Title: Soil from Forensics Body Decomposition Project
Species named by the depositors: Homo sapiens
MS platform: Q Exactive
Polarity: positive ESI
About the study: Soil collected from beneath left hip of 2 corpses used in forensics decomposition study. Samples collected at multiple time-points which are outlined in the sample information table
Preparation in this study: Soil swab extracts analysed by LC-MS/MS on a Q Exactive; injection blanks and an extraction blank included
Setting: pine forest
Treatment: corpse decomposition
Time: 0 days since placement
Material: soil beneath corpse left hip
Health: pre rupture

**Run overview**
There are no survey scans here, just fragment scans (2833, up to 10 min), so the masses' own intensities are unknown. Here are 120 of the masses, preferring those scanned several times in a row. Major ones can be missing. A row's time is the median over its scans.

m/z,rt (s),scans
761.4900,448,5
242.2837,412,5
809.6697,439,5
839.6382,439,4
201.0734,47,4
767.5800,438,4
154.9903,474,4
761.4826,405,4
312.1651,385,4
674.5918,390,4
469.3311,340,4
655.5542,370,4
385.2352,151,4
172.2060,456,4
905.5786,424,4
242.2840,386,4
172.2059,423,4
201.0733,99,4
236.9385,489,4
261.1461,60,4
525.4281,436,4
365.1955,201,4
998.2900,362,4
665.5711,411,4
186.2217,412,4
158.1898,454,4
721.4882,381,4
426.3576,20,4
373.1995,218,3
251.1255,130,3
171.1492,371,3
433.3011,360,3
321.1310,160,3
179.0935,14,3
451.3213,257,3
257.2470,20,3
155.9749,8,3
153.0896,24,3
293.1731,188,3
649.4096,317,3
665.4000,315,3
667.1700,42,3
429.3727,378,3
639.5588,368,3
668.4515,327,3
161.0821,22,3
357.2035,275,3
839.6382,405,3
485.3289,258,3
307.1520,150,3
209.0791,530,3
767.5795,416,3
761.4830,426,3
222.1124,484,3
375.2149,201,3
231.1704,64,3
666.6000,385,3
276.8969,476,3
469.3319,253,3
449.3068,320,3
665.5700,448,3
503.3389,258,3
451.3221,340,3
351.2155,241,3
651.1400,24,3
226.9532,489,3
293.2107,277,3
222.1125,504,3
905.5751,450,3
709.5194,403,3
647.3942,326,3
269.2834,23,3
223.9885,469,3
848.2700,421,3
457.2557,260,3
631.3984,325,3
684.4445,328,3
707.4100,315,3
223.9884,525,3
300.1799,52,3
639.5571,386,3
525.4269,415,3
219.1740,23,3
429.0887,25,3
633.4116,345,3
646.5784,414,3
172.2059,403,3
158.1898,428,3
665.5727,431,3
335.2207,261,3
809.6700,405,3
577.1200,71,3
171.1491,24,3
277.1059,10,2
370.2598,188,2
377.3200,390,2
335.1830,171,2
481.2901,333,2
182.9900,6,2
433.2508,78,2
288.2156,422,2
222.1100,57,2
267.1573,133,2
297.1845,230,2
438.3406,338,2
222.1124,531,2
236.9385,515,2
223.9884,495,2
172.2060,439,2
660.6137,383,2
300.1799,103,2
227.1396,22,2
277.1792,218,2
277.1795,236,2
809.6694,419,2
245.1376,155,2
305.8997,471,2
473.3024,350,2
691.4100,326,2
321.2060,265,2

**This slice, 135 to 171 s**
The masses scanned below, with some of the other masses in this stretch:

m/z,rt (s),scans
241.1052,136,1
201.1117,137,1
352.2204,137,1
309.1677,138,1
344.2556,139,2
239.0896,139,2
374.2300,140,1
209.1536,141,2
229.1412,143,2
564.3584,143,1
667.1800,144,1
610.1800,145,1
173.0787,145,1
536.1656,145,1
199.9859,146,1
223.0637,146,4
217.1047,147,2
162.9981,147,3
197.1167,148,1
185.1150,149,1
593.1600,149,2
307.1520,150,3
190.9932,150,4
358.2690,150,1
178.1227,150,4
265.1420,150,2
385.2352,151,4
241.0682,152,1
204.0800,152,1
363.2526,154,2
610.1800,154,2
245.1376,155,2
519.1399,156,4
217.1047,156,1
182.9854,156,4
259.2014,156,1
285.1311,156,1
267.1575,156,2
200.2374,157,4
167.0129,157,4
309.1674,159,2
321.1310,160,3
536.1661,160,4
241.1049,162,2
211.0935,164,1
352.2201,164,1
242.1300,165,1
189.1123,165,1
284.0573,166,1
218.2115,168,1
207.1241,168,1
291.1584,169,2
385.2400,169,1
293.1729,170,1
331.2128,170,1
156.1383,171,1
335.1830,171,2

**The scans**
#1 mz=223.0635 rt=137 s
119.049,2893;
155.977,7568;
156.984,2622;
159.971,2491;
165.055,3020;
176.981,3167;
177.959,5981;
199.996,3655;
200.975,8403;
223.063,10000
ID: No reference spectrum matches. No formula scored well.

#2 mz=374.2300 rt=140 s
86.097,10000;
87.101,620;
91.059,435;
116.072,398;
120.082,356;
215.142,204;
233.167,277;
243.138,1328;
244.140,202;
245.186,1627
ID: Tentatively CC(C)CC(NC(=O)C(CC(C)C)NC(=O)CCC(N)C(=O)O)C(=O)O or a related isomer (C17H31N3O6, [M+H]+). Likely class: Carboxylic acids and derivatives.
Possible structures for C17H31N3O6 [M+H]+ (probability): CC(C)CC(NC(=O)C(CC(C)C)NC(=O)CCC(N)C(=O)O)C(=O)O (0.41) | CCCCC(NC(=O)C(CC(C)C)NC(=O)CCC(N)C(=O)O)C(=O)O (0.04) | none of these (0.55)
Peaks: m/z 245.186 C12H25N2O3+ | m/z 243.138 C16H19O2+ | m/z 86.097 C5H12N+

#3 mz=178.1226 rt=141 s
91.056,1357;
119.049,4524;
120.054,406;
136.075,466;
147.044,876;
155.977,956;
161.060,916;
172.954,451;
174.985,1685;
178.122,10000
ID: Composition C11H16NO+; not identified further.

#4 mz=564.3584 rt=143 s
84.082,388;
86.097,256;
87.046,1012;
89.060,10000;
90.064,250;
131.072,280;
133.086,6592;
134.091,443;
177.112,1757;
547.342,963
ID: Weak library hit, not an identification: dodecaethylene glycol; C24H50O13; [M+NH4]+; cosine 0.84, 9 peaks. No formula scored well. Fragments with one fitting formula: 89.060 C4H9O2+.

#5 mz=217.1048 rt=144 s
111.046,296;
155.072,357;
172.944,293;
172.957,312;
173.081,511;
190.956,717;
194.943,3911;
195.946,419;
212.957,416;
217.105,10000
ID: Likely inorganic or metal-containing ion. This scan alone may not settle the call.

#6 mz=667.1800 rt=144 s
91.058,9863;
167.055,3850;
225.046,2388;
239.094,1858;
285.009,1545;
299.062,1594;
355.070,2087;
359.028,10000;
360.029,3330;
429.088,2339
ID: Likely siloxane background ion.

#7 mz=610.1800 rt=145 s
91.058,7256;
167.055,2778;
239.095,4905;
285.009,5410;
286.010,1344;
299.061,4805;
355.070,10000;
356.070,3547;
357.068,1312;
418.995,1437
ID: Likely siloxane background ion.

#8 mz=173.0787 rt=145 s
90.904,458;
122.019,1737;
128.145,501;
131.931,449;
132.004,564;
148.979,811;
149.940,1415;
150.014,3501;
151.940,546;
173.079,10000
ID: Ion formula probably C6H14NaO4+. The call may need more than this one scan.

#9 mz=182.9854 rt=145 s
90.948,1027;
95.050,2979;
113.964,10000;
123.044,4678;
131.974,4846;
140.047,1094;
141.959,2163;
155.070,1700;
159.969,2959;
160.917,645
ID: Reads as iron adduct ion (FeC5H7N2O2+).

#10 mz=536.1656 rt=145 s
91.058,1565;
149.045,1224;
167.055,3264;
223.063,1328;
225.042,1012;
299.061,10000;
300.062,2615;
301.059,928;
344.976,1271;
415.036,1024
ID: Likely siloxane background ion.

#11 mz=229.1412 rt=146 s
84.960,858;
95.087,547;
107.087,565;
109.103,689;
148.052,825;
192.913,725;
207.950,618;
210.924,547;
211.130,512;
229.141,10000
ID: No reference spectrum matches. No formula scored well. Losses from the precursor: H2O to 211.130.

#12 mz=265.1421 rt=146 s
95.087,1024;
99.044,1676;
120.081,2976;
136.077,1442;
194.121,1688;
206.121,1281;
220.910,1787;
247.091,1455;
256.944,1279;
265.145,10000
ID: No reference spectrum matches. No formula scored well. Fragments with one fitting formula: 120.081 C8H10N+, 99.044 C5H7O2+.

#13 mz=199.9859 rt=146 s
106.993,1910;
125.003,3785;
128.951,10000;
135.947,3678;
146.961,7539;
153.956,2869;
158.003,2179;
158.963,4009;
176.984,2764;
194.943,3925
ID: Likely inorganic or metal-containing ion.

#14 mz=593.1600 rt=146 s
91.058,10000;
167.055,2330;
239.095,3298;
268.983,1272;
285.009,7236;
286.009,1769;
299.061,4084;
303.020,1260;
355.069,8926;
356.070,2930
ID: Likely siloxane background ion.

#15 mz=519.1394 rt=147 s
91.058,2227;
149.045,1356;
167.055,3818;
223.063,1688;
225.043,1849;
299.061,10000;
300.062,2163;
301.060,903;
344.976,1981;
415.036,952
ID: Likely siloxane background ion.

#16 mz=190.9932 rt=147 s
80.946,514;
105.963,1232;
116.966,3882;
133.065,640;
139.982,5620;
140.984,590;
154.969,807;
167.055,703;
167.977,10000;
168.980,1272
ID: Likely inorganic or metal-containing ion.

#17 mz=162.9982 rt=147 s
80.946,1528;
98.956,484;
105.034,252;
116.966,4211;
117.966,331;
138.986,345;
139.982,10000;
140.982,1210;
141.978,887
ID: Likely inorganic or metal-containing ion.

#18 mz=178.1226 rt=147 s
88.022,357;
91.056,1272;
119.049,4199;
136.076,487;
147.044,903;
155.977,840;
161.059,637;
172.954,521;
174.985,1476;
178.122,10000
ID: Composition C11H16NO+; not identified further.

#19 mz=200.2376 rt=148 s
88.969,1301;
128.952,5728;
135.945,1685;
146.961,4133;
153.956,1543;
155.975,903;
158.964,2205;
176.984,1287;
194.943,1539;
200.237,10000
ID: Likely inorganic or metal-containing ion.

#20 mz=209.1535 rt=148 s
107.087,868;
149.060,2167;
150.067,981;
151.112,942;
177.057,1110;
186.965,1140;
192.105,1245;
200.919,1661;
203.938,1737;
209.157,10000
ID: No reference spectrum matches. No formula scored well.

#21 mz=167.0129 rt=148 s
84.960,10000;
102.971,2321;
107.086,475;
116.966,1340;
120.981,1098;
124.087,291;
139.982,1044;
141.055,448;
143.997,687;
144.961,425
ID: Likely inorganic or metal-containing ion.

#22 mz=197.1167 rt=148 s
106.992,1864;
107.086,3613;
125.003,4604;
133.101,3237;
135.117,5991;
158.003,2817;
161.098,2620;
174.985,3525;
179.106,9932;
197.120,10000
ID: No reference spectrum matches. No formula scored well. Losses from the precursor: H2O to 179.106. Fragments with one fitting formula: 135.117 C10H15+, 107.086 C8H11+.

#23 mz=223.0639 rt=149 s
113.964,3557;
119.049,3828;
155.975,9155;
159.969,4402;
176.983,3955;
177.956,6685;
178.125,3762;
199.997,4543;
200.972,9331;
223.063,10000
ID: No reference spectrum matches. No formula scored well.

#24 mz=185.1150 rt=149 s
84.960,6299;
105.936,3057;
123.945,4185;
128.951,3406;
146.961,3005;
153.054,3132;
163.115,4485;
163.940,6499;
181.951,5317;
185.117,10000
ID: Ion formula probably C10H17O3+. Some main peaks are unassigned, so the spectrum may be mixed.

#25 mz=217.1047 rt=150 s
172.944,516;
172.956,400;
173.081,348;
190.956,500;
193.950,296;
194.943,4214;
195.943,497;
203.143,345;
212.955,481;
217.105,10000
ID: Likely inorganic or metal-containing ion. This scan alone may not settle the call.

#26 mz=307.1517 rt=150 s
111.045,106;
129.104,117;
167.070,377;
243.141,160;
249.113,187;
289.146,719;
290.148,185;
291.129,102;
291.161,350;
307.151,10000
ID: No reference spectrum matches. No formula scored well. Fragments with one fitting formula: 111.045 C6H7O2+.

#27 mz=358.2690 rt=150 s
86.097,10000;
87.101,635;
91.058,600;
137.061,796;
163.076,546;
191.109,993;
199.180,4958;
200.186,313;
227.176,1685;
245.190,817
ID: C18H36N3O4+; most likely C18H35N3O4 as [M+H]+. No structure assigned.
Possible structures for C18H35N3O4 [M+H]+ (probability): Leu-leu-leu, CC(C)CC(N)C(=O)NC(CC(C)C)C(=O)NC(CC(C)C)C(=O)O (0.15) | Ile-Ile-Ile, CCC(C)C(N)C(=O)NC(C(=O)NC(C(=O)O)C(C)CC)C(C)CC (0.04) | none of these (0.81)
Peaks: m/z 245.190 C17H25O+ | m/z 227.176 C12H23N2O2+ | m/z 199.180 C11H23N2O+ | m/z 163.076 C10H11O2+ | m/z 86.097 C5H12N+

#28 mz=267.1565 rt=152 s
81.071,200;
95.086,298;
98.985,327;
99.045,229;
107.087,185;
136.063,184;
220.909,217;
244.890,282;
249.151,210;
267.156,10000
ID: Ion formula probably C13H24NaO4+.

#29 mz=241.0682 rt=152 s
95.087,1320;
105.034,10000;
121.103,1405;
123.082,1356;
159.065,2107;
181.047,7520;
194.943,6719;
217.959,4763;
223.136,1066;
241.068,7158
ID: Likely triacetin, CC(=O)OCC(COC(C)=O)OC(C)=O (C9H14O6, [M+Na]+). This ion alone may not settle the call.
Peaks: m/z 241.068 C9H14NaO6+ precursor | m/z 181.047 C7H10NaO4+ (loss of C2H4O2) | m/z 159.065 C7H11O4+ (loss of C2H3NaO2) | m/z 105.034 C7H5O+

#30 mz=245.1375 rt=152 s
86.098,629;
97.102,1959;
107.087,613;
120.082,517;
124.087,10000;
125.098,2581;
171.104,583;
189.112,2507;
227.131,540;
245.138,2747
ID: Ion formula probably C12H21O5+. This scan alone may not settle the call.

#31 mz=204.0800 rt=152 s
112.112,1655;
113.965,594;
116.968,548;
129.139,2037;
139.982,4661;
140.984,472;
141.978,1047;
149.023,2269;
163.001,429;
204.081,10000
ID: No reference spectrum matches. No formula scored well. Fragments with one fitting formula: 112.112 C7H14N+.

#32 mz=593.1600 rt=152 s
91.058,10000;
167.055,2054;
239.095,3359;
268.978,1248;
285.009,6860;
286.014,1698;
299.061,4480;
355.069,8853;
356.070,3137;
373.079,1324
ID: Likely siloxane background ion.

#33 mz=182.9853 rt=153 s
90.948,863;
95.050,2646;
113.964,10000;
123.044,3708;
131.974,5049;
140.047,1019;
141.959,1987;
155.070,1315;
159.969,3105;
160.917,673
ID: Reads as iron adduct ion (FeC5H7N2O2+).

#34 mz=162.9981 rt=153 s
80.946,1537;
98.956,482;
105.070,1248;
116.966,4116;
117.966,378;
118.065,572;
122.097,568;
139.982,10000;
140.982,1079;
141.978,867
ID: Likely inorganic or metal-containing ion.

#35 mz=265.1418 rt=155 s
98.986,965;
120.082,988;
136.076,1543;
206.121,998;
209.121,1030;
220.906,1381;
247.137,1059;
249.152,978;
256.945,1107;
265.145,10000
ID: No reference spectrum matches. No formula scored well.

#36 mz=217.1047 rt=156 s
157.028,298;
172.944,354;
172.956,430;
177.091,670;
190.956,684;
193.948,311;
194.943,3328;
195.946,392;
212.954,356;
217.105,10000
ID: Likely inorganic or metal-containing ion. This scan alone may not settle the call.

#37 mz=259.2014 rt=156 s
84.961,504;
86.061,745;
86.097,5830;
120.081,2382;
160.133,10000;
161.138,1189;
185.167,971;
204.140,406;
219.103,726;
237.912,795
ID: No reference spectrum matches. Tentative formulas, best first: C13H27N2O3+ 0.26. Fragments with one fitting formula: 86.097 C5H12N+.

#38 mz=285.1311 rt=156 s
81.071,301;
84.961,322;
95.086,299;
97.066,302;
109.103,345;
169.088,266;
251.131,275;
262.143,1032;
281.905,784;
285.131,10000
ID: Composition C12H22NaO6+; not identified further. This ion alone may not settle the call.

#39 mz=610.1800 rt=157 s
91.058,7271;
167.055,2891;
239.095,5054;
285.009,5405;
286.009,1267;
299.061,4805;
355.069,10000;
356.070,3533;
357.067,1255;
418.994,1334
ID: Likely siloxane background ion.

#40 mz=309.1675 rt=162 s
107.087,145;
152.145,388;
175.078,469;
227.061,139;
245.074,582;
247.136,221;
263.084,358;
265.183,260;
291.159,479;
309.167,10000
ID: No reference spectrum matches. No formula scored well.

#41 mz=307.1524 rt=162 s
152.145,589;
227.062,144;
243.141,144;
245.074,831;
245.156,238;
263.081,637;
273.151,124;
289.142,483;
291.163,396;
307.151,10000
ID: Ion formula probably C15H24NaO5+. The call may need more than this one scan.

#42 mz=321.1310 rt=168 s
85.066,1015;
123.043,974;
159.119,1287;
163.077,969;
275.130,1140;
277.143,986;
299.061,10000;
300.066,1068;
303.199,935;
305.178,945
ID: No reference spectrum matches. No formula scored well.

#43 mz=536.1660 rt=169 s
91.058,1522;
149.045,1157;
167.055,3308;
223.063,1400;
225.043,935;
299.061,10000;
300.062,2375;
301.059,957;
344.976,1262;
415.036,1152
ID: Likely siloxane background ion.

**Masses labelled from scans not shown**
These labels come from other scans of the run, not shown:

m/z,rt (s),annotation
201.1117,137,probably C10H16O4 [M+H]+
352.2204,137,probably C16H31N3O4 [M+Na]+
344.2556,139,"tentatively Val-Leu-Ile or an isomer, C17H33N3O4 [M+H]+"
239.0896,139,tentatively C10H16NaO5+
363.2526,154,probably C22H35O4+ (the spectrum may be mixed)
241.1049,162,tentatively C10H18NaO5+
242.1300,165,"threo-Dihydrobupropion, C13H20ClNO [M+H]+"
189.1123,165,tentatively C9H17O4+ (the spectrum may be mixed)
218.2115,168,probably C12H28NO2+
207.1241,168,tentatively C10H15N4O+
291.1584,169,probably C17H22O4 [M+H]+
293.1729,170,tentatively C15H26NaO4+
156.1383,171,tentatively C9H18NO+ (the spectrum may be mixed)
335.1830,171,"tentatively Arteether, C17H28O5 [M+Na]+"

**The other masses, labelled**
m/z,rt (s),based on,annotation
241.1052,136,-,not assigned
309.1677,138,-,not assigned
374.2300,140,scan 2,"tentatively CC(C)CC(NC(=O)C(CC(C)C)NC(=O)CCC(N)C(=O)O)C(=O)O or an isomer, C17H31N3O6 [M+H]+"
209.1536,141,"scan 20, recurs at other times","not assigned (perhaps background, or a peak's tail)"
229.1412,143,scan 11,not assigned
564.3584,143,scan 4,not assigned
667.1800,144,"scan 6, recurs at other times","probably a siloxane background ion (perhaps background, or a peak's tail)"
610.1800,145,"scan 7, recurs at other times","probably a siloxane background ion (perhaps background, or a peak's tail)"
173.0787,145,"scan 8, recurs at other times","tentatively C6H14NaO4+ (perhaps background, or a peak's tail)"
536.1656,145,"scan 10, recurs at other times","probably a siloxane background ion (perhaps background, or a peak's tail)"
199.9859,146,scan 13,probably an inorganic or metal-containing ion
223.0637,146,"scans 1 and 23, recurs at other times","not assigned (perhaps background, or a peak's tail)"
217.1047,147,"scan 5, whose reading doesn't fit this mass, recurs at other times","not assigned (perhaps background, or a peak's tail)"
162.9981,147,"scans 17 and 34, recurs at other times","probably an inorganic or metal-containing ion (perhaps background, or a peak's tail)"
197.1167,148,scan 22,not assigned
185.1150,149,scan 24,tentatively C10H17O3+ (the spectrum may be mixed)
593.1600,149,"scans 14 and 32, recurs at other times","probably a siloxane background ion (perhaps background, or a peak's tail)"
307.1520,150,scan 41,tentatively C15H24NaO5+
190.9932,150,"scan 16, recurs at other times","probably an inorganic or metal-containing ion (perhaps background, or a peak's tail)"
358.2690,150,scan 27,probably C18H35N3O4 [M+H]+
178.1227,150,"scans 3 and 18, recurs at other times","probably C11H16NO+ (perhaps background, or a peak's tail)"
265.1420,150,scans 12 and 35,not assigned
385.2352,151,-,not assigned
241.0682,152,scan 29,"likely triacetin, C9H14O6 [M+Na]+"
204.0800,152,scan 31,not assigned
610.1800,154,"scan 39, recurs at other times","probably a siloxane background ion (perhaps background, or a peak's tail)"
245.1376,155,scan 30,tentatively C12H21O5+
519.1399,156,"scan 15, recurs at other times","probably a siloxane background ion (perhaps background, or a peak's tail)"
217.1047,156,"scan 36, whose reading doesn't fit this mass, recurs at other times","not assigned (perhaps background, or a peak's tail)"
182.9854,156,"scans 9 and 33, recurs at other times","probably an iron adduct ion (perhaps background, or a peak's tail)"
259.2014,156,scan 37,not assigned
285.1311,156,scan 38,probably C12H22NaO6+
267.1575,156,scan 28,tentatively C13H24NaO4+
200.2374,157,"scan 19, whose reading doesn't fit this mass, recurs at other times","not assigned (perhaps background, or a peak's tail)"
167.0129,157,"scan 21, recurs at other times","probably an inorganic or metal-containing ion (perhaps background, or a peak's tail)"
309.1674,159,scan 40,not assigned
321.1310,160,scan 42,not assigned
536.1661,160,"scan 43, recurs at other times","probably a siloxane background ion (perhaps background, or a peak's tail)"
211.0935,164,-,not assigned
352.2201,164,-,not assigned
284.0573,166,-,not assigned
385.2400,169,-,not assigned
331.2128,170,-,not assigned